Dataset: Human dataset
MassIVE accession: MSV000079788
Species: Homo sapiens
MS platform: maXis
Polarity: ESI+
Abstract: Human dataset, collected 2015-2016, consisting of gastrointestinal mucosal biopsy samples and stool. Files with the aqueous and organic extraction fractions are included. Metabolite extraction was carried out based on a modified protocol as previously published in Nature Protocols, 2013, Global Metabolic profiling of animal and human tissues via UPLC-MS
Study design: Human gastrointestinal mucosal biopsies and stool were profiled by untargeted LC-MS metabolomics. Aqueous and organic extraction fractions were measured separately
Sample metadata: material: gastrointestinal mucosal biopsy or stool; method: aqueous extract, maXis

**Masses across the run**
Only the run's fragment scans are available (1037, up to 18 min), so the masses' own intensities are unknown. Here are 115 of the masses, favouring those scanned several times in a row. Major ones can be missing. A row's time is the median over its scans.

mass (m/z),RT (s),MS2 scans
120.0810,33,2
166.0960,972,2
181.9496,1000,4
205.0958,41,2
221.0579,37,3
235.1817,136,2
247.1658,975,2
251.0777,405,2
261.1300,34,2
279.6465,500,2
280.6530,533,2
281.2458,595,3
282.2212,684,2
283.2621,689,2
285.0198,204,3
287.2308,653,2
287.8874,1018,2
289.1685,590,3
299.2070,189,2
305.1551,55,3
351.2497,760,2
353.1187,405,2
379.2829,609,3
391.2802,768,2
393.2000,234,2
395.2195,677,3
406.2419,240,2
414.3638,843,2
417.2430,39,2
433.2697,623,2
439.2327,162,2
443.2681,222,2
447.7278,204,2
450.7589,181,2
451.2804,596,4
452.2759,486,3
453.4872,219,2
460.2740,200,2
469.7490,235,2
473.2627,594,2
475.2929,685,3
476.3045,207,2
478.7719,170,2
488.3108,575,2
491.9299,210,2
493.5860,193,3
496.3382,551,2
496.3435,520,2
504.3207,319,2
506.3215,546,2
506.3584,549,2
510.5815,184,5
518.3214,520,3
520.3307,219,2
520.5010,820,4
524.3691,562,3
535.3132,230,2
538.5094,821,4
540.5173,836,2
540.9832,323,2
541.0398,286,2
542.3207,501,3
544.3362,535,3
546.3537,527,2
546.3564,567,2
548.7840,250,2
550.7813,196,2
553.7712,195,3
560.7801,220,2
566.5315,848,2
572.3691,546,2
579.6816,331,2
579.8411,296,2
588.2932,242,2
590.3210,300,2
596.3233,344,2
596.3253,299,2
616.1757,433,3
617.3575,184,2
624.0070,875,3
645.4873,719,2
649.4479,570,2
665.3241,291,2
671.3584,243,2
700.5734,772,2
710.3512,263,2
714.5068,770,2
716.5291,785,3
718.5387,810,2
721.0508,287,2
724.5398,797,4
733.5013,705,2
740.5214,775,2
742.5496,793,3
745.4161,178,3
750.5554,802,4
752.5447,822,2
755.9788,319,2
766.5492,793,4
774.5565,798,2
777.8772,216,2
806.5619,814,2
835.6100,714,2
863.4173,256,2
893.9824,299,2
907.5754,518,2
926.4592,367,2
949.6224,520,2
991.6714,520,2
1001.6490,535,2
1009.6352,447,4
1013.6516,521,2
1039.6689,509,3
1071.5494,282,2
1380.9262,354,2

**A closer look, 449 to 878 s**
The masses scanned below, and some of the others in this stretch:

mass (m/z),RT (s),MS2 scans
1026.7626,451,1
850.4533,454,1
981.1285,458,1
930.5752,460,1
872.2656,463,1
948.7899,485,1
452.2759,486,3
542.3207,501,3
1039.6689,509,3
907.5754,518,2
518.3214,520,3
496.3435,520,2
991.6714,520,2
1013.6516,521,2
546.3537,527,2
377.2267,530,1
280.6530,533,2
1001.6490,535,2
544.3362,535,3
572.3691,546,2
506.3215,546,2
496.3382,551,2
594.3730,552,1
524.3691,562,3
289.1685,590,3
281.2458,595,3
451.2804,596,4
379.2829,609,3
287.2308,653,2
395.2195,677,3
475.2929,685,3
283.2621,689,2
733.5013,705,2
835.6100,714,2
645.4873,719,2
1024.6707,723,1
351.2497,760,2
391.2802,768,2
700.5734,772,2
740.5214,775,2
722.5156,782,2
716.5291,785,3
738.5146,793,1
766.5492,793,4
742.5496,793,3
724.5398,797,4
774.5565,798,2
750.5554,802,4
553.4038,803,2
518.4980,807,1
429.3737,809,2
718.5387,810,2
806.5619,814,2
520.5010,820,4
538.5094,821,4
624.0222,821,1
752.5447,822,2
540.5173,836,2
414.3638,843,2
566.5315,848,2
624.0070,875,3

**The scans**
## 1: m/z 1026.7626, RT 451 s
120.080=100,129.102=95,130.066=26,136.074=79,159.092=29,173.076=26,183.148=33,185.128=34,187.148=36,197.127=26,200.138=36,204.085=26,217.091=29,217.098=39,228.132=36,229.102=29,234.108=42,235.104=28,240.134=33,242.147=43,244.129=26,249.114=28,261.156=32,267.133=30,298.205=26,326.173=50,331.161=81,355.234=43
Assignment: Formula: undetermined. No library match.

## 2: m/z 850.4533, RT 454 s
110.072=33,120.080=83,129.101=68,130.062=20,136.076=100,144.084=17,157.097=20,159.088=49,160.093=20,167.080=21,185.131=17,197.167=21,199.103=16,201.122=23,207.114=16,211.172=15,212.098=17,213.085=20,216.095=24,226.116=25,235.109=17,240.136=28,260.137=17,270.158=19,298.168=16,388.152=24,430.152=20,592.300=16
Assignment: Low-mass fragments fit 136.076 C8H10NO+. Possible markers: 136.076 (tyrosine immonium). Formula: undetermined. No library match.

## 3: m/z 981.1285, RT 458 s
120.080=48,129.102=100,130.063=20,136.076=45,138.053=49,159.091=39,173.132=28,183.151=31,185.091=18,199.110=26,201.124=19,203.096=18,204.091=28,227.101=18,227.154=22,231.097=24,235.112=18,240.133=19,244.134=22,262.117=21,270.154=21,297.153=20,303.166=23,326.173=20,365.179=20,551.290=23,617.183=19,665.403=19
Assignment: Low-mass fragments fit 173.132 C13H17+, 136.076 C8H10NO+. Possible markers: 136.076 (tyrosine immonium). Formula: undetermined. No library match.

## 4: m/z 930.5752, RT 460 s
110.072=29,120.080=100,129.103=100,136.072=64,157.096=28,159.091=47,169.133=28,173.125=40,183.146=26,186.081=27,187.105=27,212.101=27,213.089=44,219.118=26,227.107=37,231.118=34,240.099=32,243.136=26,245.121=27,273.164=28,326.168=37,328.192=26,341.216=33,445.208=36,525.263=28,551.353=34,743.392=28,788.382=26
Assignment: Low-mass fragments fit 159.091 C10H11N2+. Possible markers: 159.091 (tryptophan immonium). Formula: undetermined. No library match.

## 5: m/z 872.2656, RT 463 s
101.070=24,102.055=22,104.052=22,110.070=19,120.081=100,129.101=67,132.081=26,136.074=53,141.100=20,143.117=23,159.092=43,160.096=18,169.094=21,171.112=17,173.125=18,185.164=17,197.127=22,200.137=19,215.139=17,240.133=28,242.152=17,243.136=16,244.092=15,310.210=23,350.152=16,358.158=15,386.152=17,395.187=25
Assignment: Low-mass fragments fit 132.081 C9H10N+, 102.055 C4H8NO2+, 101.070 C4H9N2O+. Formula: undetermined. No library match.

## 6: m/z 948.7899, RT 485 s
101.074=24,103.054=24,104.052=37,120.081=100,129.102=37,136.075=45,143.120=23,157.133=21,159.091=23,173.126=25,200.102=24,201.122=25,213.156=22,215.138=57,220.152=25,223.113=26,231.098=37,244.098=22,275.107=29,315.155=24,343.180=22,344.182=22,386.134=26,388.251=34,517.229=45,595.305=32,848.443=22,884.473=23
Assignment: Low-mass fragments fit 103.054 C8H7+. Formula: undetermined. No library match.

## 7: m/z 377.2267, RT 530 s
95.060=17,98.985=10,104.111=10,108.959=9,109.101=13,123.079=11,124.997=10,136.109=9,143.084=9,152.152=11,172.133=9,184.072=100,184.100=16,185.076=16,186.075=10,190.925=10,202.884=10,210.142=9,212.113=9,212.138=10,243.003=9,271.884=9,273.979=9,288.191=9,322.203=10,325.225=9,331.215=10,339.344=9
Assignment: Low-mass fragments fit 109.101 C8H13+, 95.060 C5H7N2+. Formula: undetermined. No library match.

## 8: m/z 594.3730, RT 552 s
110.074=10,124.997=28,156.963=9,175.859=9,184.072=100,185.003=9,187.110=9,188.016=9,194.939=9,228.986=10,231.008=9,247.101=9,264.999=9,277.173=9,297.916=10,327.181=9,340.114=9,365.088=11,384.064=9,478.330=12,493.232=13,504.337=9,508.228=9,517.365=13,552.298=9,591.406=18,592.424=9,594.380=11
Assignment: Tentatively the lipid PC 21:1;O (C29H56NO9P, [M+H]+).
Peaks: 184.072 C5H15NO4P+; 187.110 C13H15O+; 327.181 C17H27O6+; 340.114 C12H23NO8P+; 478.330 C24H49NO6P+; 517.365 C28H54O6P+ (loss of CH3NO3); 594.380 precursor

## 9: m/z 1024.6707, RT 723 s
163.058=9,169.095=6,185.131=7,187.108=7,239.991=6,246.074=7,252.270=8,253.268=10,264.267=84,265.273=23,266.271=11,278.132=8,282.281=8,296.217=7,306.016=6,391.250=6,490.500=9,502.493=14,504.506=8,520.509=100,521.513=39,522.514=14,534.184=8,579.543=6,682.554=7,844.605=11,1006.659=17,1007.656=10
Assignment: Tentative composition C52H98NO18+. The call may need more than this one scan. Much of the strong signal is not assigned to this ion.

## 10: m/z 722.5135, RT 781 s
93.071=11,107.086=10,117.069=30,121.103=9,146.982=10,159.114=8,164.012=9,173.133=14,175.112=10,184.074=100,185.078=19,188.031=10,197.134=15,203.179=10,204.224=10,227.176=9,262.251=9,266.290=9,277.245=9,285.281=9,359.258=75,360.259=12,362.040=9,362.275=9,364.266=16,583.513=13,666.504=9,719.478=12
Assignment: Likely the lipid PE O-36:6 (C41H72NO7P, [M+H]+).
Peaks: 107.086 C8H11+; 117.069 C9H9+; 146.982 C4H4O4P+; 173.133 C13H17+; 175.112 C12H15O+; 188.031 C3H11NO6P+; 203.179 C15H23+; 262.251 C18H32N+; 359.258 C23H35O3+

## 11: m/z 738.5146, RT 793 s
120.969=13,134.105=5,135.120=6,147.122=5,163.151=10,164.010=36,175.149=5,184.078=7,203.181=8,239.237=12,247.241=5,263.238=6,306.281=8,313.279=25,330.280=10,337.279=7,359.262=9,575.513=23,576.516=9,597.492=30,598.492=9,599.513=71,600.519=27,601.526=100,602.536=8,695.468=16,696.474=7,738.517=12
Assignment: Mass differences fit C2H8NO4P to 597.492. Formula: undetermined. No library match.

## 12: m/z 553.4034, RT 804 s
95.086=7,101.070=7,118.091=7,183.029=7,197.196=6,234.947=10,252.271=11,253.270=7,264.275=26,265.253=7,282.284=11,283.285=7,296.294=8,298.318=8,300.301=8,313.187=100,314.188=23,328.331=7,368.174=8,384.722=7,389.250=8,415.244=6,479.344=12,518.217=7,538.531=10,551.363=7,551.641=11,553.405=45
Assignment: Low-mass fragments fit 101.070 C4H9N2O+, 95.086 C7H11+. Formula: undetermined. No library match.

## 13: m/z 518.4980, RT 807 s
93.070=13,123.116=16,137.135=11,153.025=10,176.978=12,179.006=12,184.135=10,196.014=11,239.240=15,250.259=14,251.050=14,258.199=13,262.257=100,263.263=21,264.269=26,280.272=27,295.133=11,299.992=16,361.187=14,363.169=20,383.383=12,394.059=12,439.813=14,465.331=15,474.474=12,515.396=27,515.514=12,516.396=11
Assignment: Low-mass fragments fit 123.116 C9H15+, 93.070 C7H9+. Formula: undetermined. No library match.

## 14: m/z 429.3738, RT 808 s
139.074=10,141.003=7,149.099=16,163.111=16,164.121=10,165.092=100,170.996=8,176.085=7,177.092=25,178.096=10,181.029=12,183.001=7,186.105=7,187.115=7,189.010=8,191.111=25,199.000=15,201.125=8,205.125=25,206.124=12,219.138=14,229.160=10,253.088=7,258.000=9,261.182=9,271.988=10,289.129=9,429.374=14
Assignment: Ion formula C29H49O2+; adduct and structure open. This scan alone may not settle the call.

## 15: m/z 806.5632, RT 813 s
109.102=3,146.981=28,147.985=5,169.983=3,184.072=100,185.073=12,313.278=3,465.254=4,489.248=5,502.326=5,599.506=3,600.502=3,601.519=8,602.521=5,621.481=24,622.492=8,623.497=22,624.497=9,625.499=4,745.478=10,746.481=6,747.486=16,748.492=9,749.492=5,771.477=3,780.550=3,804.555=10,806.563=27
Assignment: Likely formula C46H80NO8P ([M+H]+, ion C46H81NO8P+). Class: Glycerophospholipids.
Peaks: 184.072 C5H15NO4P+; 502.326 C26H49NO6P+; 601.519 C39H69O4+; 602.521 C35H73NO4P+; 748.492 C42H71NO8P+ (loss of C4H10); 806.563 precursor

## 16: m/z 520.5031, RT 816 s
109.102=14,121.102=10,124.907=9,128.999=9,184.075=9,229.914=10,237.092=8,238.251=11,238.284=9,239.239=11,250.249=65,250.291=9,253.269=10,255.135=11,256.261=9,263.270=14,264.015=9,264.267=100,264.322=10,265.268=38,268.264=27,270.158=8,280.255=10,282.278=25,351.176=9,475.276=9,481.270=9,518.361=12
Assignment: Ion formula C34H66NO2+; adduct and structure open. This scan alone may not settle the call.

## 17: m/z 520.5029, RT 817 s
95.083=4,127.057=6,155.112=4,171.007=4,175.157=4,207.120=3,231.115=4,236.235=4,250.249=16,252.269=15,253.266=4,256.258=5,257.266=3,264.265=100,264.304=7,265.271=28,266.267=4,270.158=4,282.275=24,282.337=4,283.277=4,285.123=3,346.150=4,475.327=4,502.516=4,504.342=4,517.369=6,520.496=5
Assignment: Ion formula C34H66NO2+; adduct and structure open. This scan alone may not settle the call. Much of the strong signal is not assigned to this ion.

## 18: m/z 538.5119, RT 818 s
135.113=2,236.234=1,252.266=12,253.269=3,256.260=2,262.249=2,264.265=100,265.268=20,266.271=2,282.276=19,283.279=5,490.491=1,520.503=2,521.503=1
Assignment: Tentative composition C34H66NO3+. The selected precursor is its M+2 isotope peak.

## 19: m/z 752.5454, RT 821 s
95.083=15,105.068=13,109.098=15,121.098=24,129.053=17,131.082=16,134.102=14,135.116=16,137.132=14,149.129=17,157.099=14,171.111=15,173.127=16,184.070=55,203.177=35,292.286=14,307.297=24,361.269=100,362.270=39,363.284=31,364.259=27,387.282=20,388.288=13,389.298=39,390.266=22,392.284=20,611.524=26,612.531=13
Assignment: Mass differences fit C2H8NO4P to 611.524. Low-mass fragments fit 137.132 C10H17+, 135.116 C10H15+. Formula: undetermined. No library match.

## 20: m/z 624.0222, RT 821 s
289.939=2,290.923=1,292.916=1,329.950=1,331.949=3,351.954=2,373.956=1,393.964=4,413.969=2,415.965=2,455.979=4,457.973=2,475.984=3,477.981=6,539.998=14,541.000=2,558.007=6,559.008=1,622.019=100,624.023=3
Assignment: Reads as inorganic or metal-containing ion.

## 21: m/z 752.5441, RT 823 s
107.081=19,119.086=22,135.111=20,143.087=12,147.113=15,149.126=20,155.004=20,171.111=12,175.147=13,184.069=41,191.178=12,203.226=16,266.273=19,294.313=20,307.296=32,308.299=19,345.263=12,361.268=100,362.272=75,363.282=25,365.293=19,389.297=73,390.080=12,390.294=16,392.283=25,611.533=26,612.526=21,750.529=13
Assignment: Low-mass fragments fit 135.111 C5H15N2O2+, 119.086 C9H11+. Formula: undetermined. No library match.

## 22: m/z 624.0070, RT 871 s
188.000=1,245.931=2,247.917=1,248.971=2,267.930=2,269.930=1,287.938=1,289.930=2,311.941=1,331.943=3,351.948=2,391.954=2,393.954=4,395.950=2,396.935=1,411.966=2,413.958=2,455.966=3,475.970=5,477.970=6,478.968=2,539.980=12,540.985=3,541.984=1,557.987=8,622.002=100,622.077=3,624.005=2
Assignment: Reads as inorganic or metal-containing ion.

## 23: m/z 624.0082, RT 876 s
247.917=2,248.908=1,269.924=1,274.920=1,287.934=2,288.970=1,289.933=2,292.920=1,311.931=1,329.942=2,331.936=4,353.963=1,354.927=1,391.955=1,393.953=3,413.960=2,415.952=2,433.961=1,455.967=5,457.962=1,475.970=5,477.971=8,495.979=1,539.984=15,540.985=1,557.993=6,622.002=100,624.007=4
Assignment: Reads as inorganic or metal-containing ion.

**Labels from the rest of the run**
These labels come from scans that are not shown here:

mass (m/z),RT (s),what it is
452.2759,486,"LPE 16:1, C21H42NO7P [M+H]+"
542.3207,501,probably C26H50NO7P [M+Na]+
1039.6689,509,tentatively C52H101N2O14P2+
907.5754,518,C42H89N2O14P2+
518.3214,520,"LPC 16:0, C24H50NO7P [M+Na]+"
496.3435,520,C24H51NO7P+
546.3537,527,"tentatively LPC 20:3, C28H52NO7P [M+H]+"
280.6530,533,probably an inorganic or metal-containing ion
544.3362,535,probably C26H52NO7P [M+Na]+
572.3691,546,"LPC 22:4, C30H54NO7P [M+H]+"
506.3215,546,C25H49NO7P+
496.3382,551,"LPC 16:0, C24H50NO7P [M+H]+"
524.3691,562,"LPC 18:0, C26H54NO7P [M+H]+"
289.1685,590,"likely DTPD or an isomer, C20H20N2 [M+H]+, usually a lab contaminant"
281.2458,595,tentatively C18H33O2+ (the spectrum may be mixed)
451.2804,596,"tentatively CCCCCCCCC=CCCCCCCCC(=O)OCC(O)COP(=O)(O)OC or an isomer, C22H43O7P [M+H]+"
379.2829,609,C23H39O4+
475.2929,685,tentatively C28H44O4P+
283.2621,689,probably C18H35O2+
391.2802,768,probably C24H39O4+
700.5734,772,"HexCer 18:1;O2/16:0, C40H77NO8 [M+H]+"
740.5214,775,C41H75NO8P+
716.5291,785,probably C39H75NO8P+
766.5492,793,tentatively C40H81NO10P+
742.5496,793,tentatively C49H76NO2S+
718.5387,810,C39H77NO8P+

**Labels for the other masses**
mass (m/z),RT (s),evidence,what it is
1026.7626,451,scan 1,unassigned
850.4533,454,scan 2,unassigned
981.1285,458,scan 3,unassigned
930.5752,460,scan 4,unassigned
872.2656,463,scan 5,unassigned
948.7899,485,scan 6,unassigned
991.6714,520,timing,probably [2M+H]+ of the molecule that gives 518.3214 (LPC 16:0)
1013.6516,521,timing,probably [2M+Na]+ of the molecule that gives 518.3214 (LPC 16:0)
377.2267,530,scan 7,unassigned
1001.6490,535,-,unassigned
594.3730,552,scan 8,"tentatively PC 21:1;O, C29H56NO9P [M+H]+"
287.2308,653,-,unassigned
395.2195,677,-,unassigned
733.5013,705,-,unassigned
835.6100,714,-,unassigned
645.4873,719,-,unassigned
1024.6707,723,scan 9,tentatively C52H98NO18+ (the spectrum may be mixed)
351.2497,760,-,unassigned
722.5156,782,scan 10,"likely PE O-36:6, C41H72NO7P [M+H]+"
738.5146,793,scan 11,unassigned
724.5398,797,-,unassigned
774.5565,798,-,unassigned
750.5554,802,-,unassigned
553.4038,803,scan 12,unassigned
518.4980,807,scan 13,unassigned
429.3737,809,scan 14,probably C29H49O2+
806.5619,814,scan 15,probably C46H80NO8P [M+H]+
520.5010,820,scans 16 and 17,probably C34H66NO2+
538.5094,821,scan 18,perhaps an isotope peak of C34H66NO3+
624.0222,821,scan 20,probably an inorganic or metal-containing ion
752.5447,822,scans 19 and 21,unassigned
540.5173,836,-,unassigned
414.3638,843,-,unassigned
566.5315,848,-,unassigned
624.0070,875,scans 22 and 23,probably an inorganic or metal-containing ion

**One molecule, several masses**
- At 520 s, 3 masses probably come from one molecule, LPC 16:0 (C24H50NO7P): 518.3214 [M+Na]+, 991.6714 [2M+H]+ and 1013.6516 [2M+Na]+.